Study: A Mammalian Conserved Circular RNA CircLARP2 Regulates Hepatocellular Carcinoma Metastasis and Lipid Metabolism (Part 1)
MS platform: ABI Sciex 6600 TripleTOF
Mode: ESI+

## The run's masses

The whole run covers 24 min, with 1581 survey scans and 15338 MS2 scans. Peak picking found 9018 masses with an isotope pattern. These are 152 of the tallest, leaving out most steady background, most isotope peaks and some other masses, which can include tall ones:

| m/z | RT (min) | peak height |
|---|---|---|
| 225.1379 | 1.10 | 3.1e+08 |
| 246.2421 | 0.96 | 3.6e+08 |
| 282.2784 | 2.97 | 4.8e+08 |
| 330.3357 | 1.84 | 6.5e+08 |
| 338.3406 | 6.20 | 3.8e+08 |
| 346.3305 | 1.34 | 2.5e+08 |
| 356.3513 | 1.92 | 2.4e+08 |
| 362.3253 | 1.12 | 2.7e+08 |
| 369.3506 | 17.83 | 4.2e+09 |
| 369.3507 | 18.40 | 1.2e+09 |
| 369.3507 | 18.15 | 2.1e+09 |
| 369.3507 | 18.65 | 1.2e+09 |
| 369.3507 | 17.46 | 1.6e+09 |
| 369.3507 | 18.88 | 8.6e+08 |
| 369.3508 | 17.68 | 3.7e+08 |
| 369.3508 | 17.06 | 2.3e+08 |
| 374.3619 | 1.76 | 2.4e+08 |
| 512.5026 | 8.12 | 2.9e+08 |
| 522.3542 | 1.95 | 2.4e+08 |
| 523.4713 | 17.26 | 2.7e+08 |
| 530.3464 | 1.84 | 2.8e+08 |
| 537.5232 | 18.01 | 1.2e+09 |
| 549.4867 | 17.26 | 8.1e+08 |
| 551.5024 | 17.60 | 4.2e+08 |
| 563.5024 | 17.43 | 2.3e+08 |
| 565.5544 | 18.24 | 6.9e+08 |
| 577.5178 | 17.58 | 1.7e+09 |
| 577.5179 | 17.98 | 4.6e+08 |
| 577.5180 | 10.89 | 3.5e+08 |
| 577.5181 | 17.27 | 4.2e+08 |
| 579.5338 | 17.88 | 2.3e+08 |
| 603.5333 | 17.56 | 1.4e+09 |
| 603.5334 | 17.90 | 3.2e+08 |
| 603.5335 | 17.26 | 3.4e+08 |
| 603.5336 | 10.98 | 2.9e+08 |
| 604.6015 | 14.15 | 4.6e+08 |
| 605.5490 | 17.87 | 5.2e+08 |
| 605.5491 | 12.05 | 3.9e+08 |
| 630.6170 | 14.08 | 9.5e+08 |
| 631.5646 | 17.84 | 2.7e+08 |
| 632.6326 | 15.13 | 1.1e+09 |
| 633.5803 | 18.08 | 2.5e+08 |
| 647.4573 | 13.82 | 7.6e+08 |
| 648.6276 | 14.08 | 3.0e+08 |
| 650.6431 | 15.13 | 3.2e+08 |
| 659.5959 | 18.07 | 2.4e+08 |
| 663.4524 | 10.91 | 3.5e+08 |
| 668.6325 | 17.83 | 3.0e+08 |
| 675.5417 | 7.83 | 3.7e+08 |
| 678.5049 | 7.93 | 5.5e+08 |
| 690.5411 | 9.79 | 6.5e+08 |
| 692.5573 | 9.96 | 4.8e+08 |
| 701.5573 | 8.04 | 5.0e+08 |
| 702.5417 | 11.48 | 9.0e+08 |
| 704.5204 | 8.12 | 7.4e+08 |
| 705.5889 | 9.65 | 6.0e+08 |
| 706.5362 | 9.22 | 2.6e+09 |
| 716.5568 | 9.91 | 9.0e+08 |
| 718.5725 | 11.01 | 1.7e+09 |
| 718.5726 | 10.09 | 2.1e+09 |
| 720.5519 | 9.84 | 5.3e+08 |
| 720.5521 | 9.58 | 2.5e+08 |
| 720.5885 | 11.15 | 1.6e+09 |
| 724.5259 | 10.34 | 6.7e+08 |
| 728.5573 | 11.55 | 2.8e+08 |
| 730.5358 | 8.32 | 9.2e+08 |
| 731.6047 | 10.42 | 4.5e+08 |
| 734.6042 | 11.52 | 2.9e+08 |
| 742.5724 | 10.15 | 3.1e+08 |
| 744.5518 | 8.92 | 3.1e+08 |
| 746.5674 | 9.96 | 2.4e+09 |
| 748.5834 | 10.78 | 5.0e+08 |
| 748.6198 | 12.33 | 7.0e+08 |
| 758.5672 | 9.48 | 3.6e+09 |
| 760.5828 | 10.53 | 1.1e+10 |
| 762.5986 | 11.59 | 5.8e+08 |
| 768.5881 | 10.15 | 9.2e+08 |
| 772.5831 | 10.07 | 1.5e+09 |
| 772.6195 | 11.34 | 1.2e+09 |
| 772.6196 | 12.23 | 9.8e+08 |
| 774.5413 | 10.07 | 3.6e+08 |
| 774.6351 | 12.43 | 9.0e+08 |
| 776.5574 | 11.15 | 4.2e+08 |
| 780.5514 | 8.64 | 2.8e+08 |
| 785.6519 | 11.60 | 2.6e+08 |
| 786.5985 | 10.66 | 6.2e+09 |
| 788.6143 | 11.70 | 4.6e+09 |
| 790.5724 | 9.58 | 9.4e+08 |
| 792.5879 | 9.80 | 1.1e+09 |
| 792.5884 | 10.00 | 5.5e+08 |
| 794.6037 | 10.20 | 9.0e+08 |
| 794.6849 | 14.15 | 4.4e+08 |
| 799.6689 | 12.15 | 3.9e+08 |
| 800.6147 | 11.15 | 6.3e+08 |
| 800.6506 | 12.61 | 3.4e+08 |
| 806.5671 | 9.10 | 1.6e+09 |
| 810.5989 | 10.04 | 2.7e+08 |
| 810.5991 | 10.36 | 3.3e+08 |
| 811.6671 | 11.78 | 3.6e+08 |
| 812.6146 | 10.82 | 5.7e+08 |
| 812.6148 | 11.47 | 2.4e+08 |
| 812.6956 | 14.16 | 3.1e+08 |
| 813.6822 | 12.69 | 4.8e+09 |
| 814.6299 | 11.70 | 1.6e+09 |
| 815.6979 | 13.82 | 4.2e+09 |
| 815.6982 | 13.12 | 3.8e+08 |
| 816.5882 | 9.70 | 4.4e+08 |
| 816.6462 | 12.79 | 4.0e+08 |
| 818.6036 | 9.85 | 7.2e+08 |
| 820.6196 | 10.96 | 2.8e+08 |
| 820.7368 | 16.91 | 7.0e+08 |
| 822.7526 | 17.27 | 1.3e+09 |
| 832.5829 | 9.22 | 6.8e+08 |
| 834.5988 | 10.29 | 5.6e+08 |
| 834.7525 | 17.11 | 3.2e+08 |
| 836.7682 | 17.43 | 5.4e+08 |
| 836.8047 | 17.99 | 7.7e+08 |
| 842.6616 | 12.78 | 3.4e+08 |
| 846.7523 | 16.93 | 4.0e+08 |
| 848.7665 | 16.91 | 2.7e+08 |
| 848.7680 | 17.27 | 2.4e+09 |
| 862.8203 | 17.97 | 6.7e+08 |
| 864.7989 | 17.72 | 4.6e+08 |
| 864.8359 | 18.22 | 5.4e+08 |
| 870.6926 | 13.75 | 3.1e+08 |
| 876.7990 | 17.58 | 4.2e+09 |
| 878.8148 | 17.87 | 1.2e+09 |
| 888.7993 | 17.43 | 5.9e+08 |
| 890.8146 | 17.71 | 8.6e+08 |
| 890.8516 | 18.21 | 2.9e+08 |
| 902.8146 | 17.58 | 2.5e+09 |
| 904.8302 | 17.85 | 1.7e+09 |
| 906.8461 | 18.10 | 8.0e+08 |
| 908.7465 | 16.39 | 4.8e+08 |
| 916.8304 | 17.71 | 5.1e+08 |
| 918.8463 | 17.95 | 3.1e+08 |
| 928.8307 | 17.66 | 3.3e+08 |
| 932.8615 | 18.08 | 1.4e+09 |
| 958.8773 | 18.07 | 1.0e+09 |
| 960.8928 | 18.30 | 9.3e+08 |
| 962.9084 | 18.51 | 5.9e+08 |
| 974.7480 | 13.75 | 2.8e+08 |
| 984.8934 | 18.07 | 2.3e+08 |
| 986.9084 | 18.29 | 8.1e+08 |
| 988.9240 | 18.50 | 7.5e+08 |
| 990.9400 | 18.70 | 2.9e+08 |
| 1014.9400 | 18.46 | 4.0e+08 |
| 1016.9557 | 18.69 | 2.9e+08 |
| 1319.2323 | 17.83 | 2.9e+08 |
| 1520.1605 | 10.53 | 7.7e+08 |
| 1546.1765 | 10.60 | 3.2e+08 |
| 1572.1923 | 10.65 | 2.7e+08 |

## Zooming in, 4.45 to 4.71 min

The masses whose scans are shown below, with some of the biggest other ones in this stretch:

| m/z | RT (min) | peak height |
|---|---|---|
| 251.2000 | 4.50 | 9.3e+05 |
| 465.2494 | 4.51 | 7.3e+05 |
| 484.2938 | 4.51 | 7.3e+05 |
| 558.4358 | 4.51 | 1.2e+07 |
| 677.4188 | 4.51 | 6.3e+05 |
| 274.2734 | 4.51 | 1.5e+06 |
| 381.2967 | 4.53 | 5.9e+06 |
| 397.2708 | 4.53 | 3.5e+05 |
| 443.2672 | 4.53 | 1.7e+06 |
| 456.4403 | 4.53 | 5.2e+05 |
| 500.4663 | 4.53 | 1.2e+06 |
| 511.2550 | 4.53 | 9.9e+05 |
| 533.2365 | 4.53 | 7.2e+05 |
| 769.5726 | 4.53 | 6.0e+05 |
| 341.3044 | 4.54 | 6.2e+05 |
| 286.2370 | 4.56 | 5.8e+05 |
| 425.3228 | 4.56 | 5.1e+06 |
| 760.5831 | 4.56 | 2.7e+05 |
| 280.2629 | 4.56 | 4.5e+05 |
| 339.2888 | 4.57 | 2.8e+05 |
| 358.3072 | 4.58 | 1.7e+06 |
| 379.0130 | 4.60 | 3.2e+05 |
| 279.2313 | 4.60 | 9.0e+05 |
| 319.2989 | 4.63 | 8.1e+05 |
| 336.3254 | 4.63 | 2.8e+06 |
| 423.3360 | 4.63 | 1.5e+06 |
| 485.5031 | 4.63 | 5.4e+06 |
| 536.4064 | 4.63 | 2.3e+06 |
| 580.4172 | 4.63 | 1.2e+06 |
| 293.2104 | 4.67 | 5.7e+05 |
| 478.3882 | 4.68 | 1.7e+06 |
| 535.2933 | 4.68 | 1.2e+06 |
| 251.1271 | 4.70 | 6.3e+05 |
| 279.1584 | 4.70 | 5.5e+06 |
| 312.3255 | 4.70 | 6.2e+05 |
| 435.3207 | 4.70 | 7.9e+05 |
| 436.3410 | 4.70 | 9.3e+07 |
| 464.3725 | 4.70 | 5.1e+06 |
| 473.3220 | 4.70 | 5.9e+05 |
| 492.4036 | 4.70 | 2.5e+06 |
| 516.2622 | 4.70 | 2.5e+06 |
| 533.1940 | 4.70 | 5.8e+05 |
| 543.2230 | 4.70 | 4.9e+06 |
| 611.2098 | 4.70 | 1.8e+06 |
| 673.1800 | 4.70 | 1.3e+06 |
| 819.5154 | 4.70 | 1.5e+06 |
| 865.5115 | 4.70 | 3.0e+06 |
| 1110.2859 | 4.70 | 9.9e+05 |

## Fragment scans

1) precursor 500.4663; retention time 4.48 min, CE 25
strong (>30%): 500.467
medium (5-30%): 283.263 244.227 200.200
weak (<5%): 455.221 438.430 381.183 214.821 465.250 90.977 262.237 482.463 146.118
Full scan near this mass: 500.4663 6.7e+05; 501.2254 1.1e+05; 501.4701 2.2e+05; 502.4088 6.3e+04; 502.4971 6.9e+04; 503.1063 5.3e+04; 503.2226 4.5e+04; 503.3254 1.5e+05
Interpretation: C30H62NO4+; most likely C30H61NO4 as [M+H]+. No structure assigned.
Chance of each structure for C30H61NO4 [M+H]+:
CCCCCCCCCCCCCCCC(=O)OCCN(CCCCCCCC)CCOCCO (in silico) (20%)
none of these (80%)
Fragment ions:
200.200 C12H26NO+
244.227 C14H30NO2+
283.263 C18H35O2+
438.430 C28H56NO2+
500.467 C30H62NO4+ precursor

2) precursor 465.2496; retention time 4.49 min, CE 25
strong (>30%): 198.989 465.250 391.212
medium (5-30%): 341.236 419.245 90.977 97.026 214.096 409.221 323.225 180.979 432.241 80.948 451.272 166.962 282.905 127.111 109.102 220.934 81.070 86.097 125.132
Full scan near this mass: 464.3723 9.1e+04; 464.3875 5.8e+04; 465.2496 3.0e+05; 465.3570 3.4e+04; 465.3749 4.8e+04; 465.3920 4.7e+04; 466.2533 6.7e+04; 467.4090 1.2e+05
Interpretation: Precursor loses CH2O2 to 419.245. Fragments with one fitting formula: 127.111 C8H15O+, 109.102 C8H13+, 86.097 C5H12N+, 81.070 C6H9+. No confident formula. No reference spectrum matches.

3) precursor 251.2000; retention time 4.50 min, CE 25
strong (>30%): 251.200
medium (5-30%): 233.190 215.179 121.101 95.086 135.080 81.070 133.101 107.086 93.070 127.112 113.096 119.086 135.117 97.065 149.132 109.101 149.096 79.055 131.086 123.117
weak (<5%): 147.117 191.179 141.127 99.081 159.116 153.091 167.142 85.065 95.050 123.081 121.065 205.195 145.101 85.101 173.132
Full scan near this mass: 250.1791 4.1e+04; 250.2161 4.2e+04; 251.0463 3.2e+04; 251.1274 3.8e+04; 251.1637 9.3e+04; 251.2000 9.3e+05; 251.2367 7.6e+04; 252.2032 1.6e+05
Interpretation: Composition C16H27O2+; not identified further.
Fragment ions:
79.055 C6H7+
81.070 C6H9+
85.065 C5H9O+
85.101 C6H13+
93.070 C7H9+
95.050 C6H7O+
95.086 C7H11+
97.065 C6H9O+
99.081 C6H11O+
107.086 C8H11+
109.101 C8H13+
113.096 C7H13O+
119.086 C9H11+
121.065 C8H9O+
121.101 C9H13+
123.081 C8H11O+
123.117 C9H15+
127.112 C8H15O+
131.086 C10H11+
133.101 C10H13+
135.080 C9H11O+
135.117 C10H15+
141.127 C9H17O+
147.117 C11H15+
149.096 C10H13O+
149.132 C11H17+
153.091 C9H13O2+
167.142 C11H19O+
173.132 C13H17+
191.179 C14H23+
205.195 C15H25+
215.179 C16H23+
233.190 C16H25O+
251.200 C16H27O2+ precursor

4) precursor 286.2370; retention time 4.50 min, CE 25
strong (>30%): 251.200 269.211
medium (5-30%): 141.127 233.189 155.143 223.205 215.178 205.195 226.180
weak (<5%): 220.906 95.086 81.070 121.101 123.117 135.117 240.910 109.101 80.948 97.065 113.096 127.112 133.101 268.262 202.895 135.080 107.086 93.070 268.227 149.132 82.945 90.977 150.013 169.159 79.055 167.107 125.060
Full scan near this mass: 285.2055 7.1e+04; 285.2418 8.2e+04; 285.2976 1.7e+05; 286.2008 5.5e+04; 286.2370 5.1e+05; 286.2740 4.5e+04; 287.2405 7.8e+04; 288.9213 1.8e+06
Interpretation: C16H32NO3+; most likely C16H28O3 as [M+NH4]+. No structure assigned.
Fragment ions:
81.070 C6H9+
95.086 C7H11+
121.101 C9H13+
141.127 C9H17O+
155.143 C10H19O+
205.195 C15H25+
223.205 C15H27O+
226.180 C13H24NO2+
233.189 C16H25O+
251.200 C16H27O2+
269.211 C16H29O3+

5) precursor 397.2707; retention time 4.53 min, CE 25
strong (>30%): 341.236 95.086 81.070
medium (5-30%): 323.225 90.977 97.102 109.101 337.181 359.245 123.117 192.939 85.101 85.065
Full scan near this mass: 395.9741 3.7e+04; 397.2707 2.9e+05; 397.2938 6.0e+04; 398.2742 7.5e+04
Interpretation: Fragments with one fitting formula: 123.117 C9H15+, 109.101 C8H13+, 97.102 C7H13+, 95.086 C7H11+, 85.101 C6H13+, 85.065 C5H9O+, 81.070 C6H9+. No confident formula. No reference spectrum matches.

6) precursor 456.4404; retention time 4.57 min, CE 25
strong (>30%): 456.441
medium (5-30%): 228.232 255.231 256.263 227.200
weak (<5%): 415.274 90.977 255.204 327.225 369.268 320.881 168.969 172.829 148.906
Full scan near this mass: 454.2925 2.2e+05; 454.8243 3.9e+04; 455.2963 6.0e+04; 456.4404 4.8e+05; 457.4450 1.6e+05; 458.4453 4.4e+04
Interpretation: Composition C28H58NO3+; not identified further.
Fragment ions:
227.200 C14H27O2+
228.232 C14H30NO+
255.231 C16H31O2+
256.263 C16H34NO+
456.441 C28H58NO3+ precursor

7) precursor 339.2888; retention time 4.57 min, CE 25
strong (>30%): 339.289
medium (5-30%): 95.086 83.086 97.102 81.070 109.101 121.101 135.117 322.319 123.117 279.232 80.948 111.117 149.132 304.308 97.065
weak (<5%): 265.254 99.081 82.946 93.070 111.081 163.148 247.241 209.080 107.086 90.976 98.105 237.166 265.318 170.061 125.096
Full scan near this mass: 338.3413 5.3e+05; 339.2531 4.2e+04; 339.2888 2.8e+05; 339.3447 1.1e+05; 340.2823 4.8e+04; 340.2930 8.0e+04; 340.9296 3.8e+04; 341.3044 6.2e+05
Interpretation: Composition C21H39O3+; not identified further. Likely class: Glycerolipids.
Fragment ions:
81.070 C6H9+
83.086 C6H11+
93.070 C7H9+
95.086 C7H11+
97.065 C6H9O+
97.102 C7H13+
99.081 C6H11O+
107.086 C8H11+
109.101 C8H13+
111.081 C7H11O+
111.117 C8H15+
121.101 C9H13+
123.117 C9H15+
125.096 C8H13O+
135.117 C10H15+
149.132 C11H17+
163.148 C12H19+
247.241 C18H31+
265.254 C18H33O+
279.232 C18H31O2+
339.289 C21H39O3+ precursor

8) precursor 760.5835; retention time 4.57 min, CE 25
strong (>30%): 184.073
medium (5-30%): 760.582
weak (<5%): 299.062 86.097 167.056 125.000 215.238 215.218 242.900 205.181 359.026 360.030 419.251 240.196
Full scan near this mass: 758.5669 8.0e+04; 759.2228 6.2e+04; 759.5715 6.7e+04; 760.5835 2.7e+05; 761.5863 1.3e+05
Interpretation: Level 3: PC 34:1 | C42H82NO8P | [M+H]+. Sum composition; the individual chains are not resolved.
Fragment ions:
184.073 C5H15NO4P+
760.582 C42H83NO8P+ precursor

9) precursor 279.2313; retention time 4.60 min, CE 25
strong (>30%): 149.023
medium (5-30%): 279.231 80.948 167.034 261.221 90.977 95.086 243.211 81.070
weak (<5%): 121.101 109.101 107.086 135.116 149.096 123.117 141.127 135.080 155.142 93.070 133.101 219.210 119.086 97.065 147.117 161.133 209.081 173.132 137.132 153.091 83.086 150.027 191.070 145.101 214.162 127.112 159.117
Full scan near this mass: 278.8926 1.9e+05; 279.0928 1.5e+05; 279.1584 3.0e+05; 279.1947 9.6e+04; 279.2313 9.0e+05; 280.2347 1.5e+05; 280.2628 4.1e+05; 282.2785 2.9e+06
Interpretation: Composition C18H31O2+; not identified further. A better scan would help confirm this. Some main peaks are unassigned, so the spectrum may be mixed.

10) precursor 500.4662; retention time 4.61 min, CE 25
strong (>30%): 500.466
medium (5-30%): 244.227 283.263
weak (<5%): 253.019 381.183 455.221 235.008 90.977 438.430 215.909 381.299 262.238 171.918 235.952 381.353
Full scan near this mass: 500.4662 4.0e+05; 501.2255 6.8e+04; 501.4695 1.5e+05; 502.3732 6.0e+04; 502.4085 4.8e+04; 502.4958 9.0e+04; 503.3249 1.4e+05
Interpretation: Ion formula probably C30H62NO4+. A better scan would help confirm this.
Fragment ions:
244.227 C14H30NO2+
262.238 C14H32NO3+
283.263 C18H35O2+
438.430 C28H56NO2+
500.466 C30H62NO4+ precursor

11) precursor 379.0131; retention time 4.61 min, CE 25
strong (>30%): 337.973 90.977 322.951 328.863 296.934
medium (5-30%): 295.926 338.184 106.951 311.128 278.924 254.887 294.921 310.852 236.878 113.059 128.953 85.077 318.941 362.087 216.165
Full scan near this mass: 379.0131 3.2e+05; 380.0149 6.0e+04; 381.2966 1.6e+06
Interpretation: Reads as inorganic or metal-containing ion.

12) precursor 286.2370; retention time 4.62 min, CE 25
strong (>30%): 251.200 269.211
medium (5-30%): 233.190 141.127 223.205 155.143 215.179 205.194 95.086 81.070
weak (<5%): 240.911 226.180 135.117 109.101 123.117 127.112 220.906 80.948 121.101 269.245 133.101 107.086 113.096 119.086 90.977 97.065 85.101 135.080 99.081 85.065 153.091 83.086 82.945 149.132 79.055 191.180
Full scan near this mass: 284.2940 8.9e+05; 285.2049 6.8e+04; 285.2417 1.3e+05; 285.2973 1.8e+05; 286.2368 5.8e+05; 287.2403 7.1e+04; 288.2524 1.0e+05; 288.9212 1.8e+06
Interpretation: C16H32NO3+; most likely C16H28O3 as [M+NH4]+. No structure assigned.
Fragment ions:
81.070 C6H9+
95.086 C7H11+
109.101 C8H13+
135.117 C10H15+
141.127 C9H17O+
155.143 C10H19O+
215.179 C16H23+
223.205 C15H27O+
226.180 C13H24NO2+
233.190 C16H25O+
251.200 C16H27O2+
269.211 C16H29O3+

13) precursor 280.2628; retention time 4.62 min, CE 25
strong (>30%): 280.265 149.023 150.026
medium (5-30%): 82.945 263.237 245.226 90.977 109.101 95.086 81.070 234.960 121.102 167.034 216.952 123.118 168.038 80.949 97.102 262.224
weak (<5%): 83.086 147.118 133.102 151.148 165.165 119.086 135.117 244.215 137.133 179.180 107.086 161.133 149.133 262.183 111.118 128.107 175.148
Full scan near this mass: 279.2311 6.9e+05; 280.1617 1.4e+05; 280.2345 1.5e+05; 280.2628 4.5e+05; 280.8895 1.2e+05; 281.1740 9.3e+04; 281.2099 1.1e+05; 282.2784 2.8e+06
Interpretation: Composition C18H34NO+; not identified further. A better scan would help confirm this.

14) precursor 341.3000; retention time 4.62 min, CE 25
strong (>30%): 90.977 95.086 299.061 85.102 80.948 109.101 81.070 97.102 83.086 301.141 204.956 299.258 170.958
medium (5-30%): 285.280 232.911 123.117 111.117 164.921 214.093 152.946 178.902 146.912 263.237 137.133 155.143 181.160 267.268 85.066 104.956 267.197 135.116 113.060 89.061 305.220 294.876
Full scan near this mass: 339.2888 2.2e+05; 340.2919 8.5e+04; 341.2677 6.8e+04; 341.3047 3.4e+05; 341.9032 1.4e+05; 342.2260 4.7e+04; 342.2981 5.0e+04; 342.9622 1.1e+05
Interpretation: Fragments with one fitting formula: 137.133 C10H17+, 123.117 C9H15+, 113.060 C6H9O2+, 111.117 C8H15+, 109.101 C8H13+, 97.102 C7H13+, 95.086 C7H11+, 85.102 C6H13+, 83.086 C6H11+, 81.070 C6H9+. No confident formula. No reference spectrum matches.

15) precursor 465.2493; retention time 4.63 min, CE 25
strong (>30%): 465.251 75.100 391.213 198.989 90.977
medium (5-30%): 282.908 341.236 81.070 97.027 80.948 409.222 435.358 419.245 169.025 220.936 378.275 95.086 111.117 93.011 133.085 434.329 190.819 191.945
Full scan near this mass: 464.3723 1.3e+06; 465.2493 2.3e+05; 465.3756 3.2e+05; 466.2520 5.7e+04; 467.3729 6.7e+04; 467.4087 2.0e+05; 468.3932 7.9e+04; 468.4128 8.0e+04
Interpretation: Fragments with one fitting formula: 169.025 C6H5N2O4+, 111.117 C8H15+, 95.086 C7H11+, 81.070 C6H9+. No confident formula. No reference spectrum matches. The spectrum may be mixed.

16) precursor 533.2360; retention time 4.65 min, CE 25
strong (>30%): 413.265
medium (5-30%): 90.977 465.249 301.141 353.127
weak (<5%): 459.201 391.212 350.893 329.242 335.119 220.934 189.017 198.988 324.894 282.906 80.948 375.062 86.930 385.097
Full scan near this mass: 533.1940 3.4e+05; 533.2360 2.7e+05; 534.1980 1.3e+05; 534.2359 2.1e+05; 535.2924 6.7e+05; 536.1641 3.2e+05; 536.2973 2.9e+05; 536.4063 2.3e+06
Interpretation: No confident formula. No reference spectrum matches. The spectrum may be mixed.

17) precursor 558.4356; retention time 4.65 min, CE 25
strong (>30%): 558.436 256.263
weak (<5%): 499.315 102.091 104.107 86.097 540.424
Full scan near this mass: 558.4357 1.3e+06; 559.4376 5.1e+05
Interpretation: Ion C31H60NO7+; neutral C31H59NO7, RDBE 3; structure open.
Fragment ions:
256.263 C16H34NO+
558.436 C31H60NO7+ precursor

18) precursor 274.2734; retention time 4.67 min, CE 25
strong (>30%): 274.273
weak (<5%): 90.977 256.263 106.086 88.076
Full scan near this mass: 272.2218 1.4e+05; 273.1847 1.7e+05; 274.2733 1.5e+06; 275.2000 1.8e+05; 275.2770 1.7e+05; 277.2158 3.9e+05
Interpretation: Composition C16H36NO2+; not identified further.

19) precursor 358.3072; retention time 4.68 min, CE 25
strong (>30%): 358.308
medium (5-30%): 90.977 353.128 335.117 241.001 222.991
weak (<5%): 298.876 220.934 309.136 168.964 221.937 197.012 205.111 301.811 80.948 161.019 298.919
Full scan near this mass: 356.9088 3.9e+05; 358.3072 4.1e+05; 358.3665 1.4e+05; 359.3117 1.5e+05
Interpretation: Composition C22H41NNaO+; not identified further. Another ion of the same compound would help confirm this.

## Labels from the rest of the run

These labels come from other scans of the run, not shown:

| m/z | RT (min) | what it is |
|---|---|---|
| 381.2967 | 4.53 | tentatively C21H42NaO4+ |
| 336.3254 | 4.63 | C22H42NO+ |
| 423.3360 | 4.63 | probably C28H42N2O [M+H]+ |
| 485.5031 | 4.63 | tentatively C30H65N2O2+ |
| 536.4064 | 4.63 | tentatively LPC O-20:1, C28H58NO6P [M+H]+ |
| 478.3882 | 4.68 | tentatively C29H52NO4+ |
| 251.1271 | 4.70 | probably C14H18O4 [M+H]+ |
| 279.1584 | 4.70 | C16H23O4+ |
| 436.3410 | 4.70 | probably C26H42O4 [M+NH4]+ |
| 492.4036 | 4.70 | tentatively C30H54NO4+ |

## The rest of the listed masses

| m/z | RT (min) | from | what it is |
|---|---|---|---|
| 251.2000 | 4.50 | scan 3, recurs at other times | C16H27O2+ (perhaps background, or a peak's tail) |
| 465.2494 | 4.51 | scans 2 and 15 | unknown |
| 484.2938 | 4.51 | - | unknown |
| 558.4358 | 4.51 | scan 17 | C31H60NO7+ |
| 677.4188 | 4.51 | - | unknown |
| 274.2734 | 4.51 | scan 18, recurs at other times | probably C16H36NO2+ (perhaps background, or a peak's tail) |
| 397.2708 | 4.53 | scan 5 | unknown |
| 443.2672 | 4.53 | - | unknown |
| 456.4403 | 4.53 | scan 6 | C28H58NO3+ |
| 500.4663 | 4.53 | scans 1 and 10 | probably C30H61NO4 [M+H]+ |
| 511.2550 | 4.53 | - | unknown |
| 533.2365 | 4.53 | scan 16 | unknown |
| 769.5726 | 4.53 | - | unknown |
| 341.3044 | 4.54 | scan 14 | unknown |
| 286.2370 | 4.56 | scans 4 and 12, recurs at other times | probably C16H28O3 [M+NH4]+ (perhaps background, or a peak's tail) |
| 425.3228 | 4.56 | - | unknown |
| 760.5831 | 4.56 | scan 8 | PC 34:1, C42H82NO8P [M+H]+ |
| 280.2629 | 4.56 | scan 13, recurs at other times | probably C18H34NO+ (perhaps background, or a peak's tail) |
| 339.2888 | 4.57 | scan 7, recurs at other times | C21H39O3+ (perhaps background, or a peak's tail) |
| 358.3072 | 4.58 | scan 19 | probably C22H41NNaO+ |
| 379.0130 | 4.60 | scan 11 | probably an inorganic or metal-containing ion |
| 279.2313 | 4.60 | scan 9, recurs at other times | probably C18H31O2+ (the spectrum may be mixed) (perhaps background, or a peak's tail) |
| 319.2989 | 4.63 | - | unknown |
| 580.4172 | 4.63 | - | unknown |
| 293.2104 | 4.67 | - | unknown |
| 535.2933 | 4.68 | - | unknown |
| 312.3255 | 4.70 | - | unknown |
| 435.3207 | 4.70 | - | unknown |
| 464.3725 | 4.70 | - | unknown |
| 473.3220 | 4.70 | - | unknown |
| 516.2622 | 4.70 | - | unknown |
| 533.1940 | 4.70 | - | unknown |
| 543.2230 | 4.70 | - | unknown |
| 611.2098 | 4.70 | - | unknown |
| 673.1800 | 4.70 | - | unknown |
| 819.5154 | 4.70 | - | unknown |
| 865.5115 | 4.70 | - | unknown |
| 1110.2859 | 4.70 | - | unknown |